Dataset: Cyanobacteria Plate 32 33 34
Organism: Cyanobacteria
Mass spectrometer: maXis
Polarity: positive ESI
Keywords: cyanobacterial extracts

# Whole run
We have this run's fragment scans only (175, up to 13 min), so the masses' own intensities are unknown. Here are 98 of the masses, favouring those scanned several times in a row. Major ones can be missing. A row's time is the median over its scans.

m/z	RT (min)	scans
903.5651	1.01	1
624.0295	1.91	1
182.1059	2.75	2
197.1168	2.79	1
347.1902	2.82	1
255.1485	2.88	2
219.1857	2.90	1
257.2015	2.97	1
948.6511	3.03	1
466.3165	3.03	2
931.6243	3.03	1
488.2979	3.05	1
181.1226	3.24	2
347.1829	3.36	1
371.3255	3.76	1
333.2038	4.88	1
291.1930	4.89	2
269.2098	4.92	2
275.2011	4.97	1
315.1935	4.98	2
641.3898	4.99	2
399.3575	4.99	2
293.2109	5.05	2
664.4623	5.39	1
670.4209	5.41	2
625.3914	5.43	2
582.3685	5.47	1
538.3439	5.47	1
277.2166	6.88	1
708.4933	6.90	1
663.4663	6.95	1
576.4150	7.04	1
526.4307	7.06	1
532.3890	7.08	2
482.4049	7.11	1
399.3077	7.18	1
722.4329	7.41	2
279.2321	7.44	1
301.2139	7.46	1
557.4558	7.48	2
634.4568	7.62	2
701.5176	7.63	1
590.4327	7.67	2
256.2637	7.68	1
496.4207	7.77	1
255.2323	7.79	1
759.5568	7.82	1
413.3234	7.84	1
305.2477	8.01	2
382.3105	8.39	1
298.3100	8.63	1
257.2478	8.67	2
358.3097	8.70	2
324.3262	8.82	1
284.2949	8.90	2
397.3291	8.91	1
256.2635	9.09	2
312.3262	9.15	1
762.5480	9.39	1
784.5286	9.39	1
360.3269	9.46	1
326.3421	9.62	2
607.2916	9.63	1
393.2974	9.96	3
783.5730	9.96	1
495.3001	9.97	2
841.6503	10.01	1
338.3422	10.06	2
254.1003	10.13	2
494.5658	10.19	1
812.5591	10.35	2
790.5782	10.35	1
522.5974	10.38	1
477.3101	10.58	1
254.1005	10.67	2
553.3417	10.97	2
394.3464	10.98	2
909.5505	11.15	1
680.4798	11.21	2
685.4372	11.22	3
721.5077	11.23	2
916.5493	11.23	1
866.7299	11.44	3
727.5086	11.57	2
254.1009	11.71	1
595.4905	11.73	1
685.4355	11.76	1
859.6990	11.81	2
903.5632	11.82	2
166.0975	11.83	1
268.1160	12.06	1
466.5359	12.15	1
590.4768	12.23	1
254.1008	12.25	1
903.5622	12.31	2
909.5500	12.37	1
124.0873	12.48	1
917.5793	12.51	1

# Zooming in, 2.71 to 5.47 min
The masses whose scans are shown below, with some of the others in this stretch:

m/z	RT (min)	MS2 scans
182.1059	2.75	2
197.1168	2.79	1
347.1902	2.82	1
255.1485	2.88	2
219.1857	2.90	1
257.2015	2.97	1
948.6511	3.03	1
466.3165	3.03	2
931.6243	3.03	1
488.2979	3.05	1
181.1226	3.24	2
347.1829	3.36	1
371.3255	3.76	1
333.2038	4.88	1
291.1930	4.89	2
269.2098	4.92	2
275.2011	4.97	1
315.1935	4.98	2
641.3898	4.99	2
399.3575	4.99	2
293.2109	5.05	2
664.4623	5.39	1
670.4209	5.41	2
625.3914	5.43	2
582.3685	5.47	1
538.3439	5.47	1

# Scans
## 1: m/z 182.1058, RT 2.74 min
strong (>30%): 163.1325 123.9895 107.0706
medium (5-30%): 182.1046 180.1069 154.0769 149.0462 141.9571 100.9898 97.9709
Unknown.

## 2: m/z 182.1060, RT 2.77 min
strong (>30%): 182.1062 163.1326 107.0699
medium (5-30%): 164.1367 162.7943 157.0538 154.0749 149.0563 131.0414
Neutral losses: C2H4 to 154.0749.

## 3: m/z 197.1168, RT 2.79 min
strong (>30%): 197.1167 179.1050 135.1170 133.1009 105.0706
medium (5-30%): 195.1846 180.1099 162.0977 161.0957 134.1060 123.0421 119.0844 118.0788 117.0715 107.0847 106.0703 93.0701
Ion formula C11H17O3+; adduct and structure open. This scan alone may not settle the call.
Fragment ions:
- 93.0701 C7H9+
- 105.0706 C8H9+
- 107.0847 C8H11+
- 119.0844 C9H11+
- 133.1009 C10H13+
- 135.1170 C10H15+
- 161.0957 C11H13O+
- 197.1167 C11H17O3+ precursor

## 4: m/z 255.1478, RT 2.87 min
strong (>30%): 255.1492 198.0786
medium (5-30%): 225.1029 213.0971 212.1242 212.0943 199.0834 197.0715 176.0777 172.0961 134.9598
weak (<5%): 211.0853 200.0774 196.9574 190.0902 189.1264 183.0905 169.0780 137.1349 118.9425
Ranked ion formulas (unconfirmed): C16H19N2O+, score 0.57. Top candidate: [M+H]+ of C16H18N2O. Assuming C16H19N2O+: fragments: 225.1029 C14H13N2O+, 211.0853 C13H11N2O+, 197.0715 C12H9N2O+, 189.1264 C13H17O+, 183.0905 C12H11N2+.

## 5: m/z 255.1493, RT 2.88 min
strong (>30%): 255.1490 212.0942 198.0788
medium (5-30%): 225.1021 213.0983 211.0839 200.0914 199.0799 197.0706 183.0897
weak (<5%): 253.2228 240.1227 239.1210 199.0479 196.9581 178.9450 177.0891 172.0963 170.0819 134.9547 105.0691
Ranked ion formulas (unconfirmed): C16H19N2O+, score 0.70. Top candidate: [M+H]+ of C16H18N2O. Assuming C16H19N2O+: fragment formulas: 225.1021 C14H13N2O+, 197.0706 C12H9N2O+.

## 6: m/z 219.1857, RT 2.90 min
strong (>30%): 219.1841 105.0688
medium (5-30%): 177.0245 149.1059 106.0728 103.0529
Best ion formula, uncertain: C14H23N2+. The call may need more than this one scan.
Fragment ions:
- 105.0688 C8H9+
- 219.1841 C14H23N2+ precursor

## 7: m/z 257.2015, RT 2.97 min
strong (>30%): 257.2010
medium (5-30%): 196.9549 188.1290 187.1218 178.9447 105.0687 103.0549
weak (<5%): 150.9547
Ion formula C17H25N2+; adduct and structure open. Another ion of the same compound would help confirm this.

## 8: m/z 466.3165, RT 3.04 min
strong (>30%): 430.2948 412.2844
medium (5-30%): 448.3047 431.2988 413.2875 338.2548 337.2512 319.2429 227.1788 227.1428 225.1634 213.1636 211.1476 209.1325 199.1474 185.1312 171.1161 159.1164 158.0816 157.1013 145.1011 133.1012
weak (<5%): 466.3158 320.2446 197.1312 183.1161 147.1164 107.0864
C26H43NO6, seen as [M+H]+. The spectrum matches glycocholic acid, C1CC2C3C(O)CC4CC(O)CCC4(C)C3CC(O)C2(C)C1C(C)CCC(=O)NCC(=O)O (MSI level 2). Belongs to Lipids and lipid-like molecules / Steroids and steroid derivatives.
Fragment ions:
- 157.1013 C12H13+
- 158.0816 C7H12NO3+ (piece *C(C)CCC(=O)NCC(=O)O)
- 159.1164 C12H15+
- 171.1161 C13H15+
- 183.1161 C14H15+
- 185.1312 C14H17+
- 197.1312 C15H17+
- 199.1474 C15H19+
- 209.1325 C16H17+
- 211.1476 C16H19+
- 213.1636 C16H21+
- 225.1634 C17H21+
- 227.1428 C16H19O+
- 227.1788 C17H23+
- 319.2429 C24H31+
- 337.2512 C24H33O+
- 412.2844 C26H38NO3+
- 430.2948 C26H40NO4+
- 448.3047 C26H42NO5+
- 466.3158 C26H44NO6+ precursor

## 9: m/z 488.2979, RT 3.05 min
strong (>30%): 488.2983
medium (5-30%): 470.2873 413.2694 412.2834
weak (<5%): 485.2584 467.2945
Comes out with scan 8, and the two masses fit one molecule, C26H43NO6, as [M+H]+ there and [M+Na]+ here. That would make the ion C26H43NNaO6+.
Possible structures for C26H43NO6 [M+Na]+ (probability):
- CC(CCC(=O)NCC(=O)O)C1CCC2C3CC(O)C4CC(O)CCC4(C)C3CC(O)C12C 0.17
- glycohyocholic acid, CC(CCC(=O)NCC(=O)O)C1CCC2C3C(O)C(O)C4CC(O)CCC4(C)C3CCC12C 0.07
- CC(CCC(=O)NCC(=O)O)C1CCC2C3(O)CCC4CC(O)CCC4(C)C3CC(O)C12C 0.06
- CC(CCC(=O)NCC(=O)O)C1CCC2C3CC(O)C4(O)CC(O)CCC4(C)C3CCC12C 0.03
- not listed 0.67
Fragment ions:
- 413.2694 C26H37O4+
- 470.2873 C26H41NNaO5+
- 488.2983 C26H43NNaO6+ precursor

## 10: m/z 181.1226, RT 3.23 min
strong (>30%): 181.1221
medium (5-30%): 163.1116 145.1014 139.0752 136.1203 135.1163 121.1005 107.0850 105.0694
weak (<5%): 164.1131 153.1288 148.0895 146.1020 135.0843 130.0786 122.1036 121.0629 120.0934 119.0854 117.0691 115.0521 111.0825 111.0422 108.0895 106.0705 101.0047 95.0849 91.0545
Likely Dihydroactinidiolide, CC1(C)CCCC2(C)OC(=O)C=C12 (C11H16O2, [M+H]+).
Possible structures for C11H16O2 [M+H]+ (probability):
- Dihydroactinidiolide, CC1(C)CCCC2(C)OC(=O)C=C12 0.74
- 3,6,6-trimethyl-4,5,7,7a-tetrahydro-1-benzofuran-2-one, CC1=C2CCC(C)(C)CC2OC1=O 0.06
- 3,4-dimethyl-1-oxaspiro[4.5]dec-3-en-2-one, CC1=C(C)C2(CCCCC2)OC1=O 0.05
- not listed 0.15
Fragment ions:
- 91.0545 C7H7+
- 95.0849 C7H11+
- 105.0694 C8H9+
- 107.0850 C8H11+
- 117.0691 C9H9+
- 119.0854 C9H11+
- 120.0934 C9H12+•
- 121.1005 C9H13+
- 130.0786 C10H10+•
- 135.1163 C10H15+
- 139.0752 C8H11O2+
- 145.1014 C11H13+
- 163.1116 C11H15O+
- 181.1221 C11H17O2+ precursor

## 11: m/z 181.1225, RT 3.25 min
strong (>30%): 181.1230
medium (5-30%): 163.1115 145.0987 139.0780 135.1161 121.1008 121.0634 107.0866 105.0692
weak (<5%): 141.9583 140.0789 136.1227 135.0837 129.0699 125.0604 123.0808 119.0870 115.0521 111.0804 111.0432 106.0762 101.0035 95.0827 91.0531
[M+H]+ of C11H16O2; best candidate, uncertain: Dihydroactinidiolide, CC1(C)CCCC2(C)OC(=O)C=C12. This scan alone may not settle the call.
Possible structures for C11H16O2 [M+H]+ (probability):
- Dihydroactinidiolide, CC1(C)CCCC2(C)OC(=O)C=C12 0.69
- 3,6,6-trimethyl-4,5,7,7a-tetrahydro-1-benzofuran-2-one, CC1=C2CCC(C)(C)CC2OC1=O 0.06
- 3,4-dimethyl-1-oxaspiro[4.5]dec-3-en-2-one, CC1=C(C)C2(CCCCC2)OC1=O 0.04
- not listed 0.21
Fragment ions:
- 91.0531 C7H7+
- 105.0692 C8H9+
- 111.0432 C6H7O2+
- 111.0804 C7H11O+
- 121.1008 C9H13+
- 123.0808 C8H11O+
- 125.0604 C7H9O2+
- 129.0699 C10H9+
- 135.1161 C10H15+
- 163.1115 C11H15O+
- 181.1230 C11H17O2+ precursor

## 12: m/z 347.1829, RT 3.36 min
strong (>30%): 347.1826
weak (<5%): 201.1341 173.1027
Best ion formula, uncertain: C18H28NaO5+. Another ion of the same compound would help confirm this.

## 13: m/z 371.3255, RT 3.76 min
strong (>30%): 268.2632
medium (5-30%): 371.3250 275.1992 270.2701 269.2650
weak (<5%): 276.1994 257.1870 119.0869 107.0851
Best ion formula, uncertain: C21H43N2O3+.
Fragment ions:
- 268.2632 C17H34NO+
- 371.3250 C21H43N2O3+ precursor

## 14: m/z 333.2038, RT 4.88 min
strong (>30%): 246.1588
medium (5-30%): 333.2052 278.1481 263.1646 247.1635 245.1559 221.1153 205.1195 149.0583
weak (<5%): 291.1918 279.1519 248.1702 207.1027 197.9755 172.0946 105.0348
Best ion formula, uncertain: C18H30NaO4+. This scan alone may not settle the call.
Fragment ions:
- 205.1195 C11H18NaO2+
- 207.1027 C12H15O3+
- 221.1153 C11H18NaO3+
- 263.1646 C16H23O3+
- 333.2052 C18H30NaO4+ precursor

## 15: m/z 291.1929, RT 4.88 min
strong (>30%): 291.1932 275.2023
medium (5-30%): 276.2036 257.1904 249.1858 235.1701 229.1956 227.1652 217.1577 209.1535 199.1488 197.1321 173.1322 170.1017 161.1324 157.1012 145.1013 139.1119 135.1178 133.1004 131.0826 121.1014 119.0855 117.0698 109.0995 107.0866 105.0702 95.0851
Best ion formula, uncertain: C16H28NaO3+.
Fragment ions:
- 95.0851 C7H11+
- 105.0702 C8H9+
- 117.0698 C9H9+
- 119.0855 C9H11+
- 121.1014 C9H13+
- 133.1004 C10H13+
- 135.1178 C10H15+
- 139.1119 C9H15O+
- 145.1013 C11H13+
- 157.1012 C12H13+
- 161.1324 C12H17+
- 173.1322 C13H17+
- 199.1488 C15H19+
- 209.1535 C13H21O2+
- 217.1577 C15H21O+
- 227.1652 C13H23O3+
- 235.1701 C15H23O2+
- 249.1858 C16H25O2+
- 291.1932 C16H28NaO3+ precursor

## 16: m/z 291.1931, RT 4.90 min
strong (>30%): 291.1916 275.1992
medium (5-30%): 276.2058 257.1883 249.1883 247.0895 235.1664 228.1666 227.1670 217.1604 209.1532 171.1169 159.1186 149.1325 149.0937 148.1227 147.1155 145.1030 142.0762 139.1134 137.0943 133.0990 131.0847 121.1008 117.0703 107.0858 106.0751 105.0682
Best ion formula, uncertain: C16H28NaO3+.
Fragment ions:
- 107.0858 C8H11+
- 117.0703 C9H9+
- 121.1008 C9H13+
- 131.0847 C10H11+
- 137.0943 C7H14NaO+
- 149.0937 C8H14NaO+
- 149.1325 C11H17+
- 171.1169 C13H15+
- 209.1532 C13H21O2+
- 235.1664 C13H24NaO2+
- 291.1916 C16H28NaO3+ precursor

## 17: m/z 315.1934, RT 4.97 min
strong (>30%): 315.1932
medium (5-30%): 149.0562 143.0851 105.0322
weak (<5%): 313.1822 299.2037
Best ion formula, uncertain: C18H28NaO3+.
Fragment ions:
- 143.0851 C11H11+
- 149.0562 C7H10NaO2+
- 315.1932 C18H28NaO3+ precursor

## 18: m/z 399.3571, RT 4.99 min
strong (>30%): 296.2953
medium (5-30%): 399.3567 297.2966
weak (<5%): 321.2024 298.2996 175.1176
[M+H]+ of C23H46N2O3; probably pendecamaine, CCCCCCCCCCCCCCCC(=O)NCCC[N+](C)(C)CC(=O)[O-] or a near isomer. Likely class: Carboxylic acids and derivatives.
Fragment ions:
- 296.2953 C19H38NO+
- 399.3567 C23H47N2O3+ precursor

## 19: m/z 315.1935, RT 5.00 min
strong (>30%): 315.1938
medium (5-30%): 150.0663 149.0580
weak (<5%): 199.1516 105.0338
Best ion formula, uncertain: C18H28NaO3+. This scan alone may not settle the call.
Fragment ions:
- 105.0338 C7H5O+
- 149.0580 C7H10NaO2+
- 150.0663 C9H10O2+•
- 315.1938 C18H28NaO3+ precursor

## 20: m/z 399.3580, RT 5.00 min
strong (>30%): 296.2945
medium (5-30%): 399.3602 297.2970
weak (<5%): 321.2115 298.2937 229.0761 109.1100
[M+H]+ of C23H46N2O3; probably pendecamaine, CCCCCCCCCCCCCCCC(=O)NCCC[N+](C)(C)CC(=O)[O-] or a near isomer. Likely class: Carboxylic acids and derivatives.
Fragment ions:
- 296.2945 C19H38NO+
- 399.3602 C23H47N2O3+ precursor

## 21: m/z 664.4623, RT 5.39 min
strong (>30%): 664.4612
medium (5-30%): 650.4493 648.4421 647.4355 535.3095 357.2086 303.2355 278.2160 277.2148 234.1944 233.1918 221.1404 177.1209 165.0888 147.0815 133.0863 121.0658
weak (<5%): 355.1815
Ion formula C34H66NO11+; adduct and structure open.

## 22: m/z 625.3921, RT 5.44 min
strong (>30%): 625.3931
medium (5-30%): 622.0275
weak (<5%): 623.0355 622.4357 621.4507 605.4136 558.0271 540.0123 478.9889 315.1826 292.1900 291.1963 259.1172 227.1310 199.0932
Best ion formula, uncertain: C34H57O10+. The call may need more than this one scan.

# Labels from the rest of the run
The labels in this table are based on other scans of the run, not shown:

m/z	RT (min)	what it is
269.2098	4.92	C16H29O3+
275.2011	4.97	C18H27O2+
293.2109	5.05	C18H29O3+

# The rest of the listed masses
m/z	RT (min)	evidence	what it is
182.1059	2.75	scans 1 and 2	unknown
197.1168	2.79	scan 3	probably C11H17O3+
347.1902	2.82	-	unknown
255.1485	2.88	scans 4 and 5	unknown
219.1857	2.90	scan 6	tentatively C14H23N2+
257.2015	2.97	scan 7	probably C17H25N2+
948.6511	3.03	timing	probably [2M+NH4]+ of the molecule that gives 466.3165 (putatively glycocholic acid)
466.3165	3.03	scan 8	putatively glycocholic acid, C26H43NO6 [M+H]+
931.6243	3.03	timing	probably [2M+H]+ of the molecule that gives 466.3165 (putatively glycocholic acid)
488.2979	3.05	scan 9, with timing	probably [M+Na]+ of the molecule that gives 466.3165 (putatively glycocholic acid)
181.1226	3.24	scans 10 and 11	likely Dihydroactinidiolide, C11H16O2 [M+H]+
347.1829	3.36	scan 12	tentatively C18H28NaO5+
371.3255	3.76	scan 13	tentatively C21H43N2O3+
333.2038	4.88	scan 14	tentatively C18H30NaO4+
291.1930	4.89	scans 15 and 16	tentatively C16H28NaO3+
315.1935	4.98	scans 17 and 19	tentatively C18H28NaO3+
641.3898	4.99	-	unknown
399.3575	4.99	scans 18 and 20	likely pendecamaine or an isomer, C23H46N2O3 [M+H]+, usually a lab contaminant
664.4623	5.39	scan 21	probably C34H66NO11+
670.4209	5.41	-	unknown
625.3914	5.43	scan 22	tentatively C34H57O10+
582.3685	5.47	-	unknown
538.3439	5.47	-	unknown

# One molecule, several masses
- At 3.03 min, 4 masses probably come from one molecule, putatively glycocholic acid (C26H43NO6): 466.3165 [M+H]+, 488.2979 [M+Na]+, 931.6243 [2M+H]+ and 948.6511 [2M+NH4]+.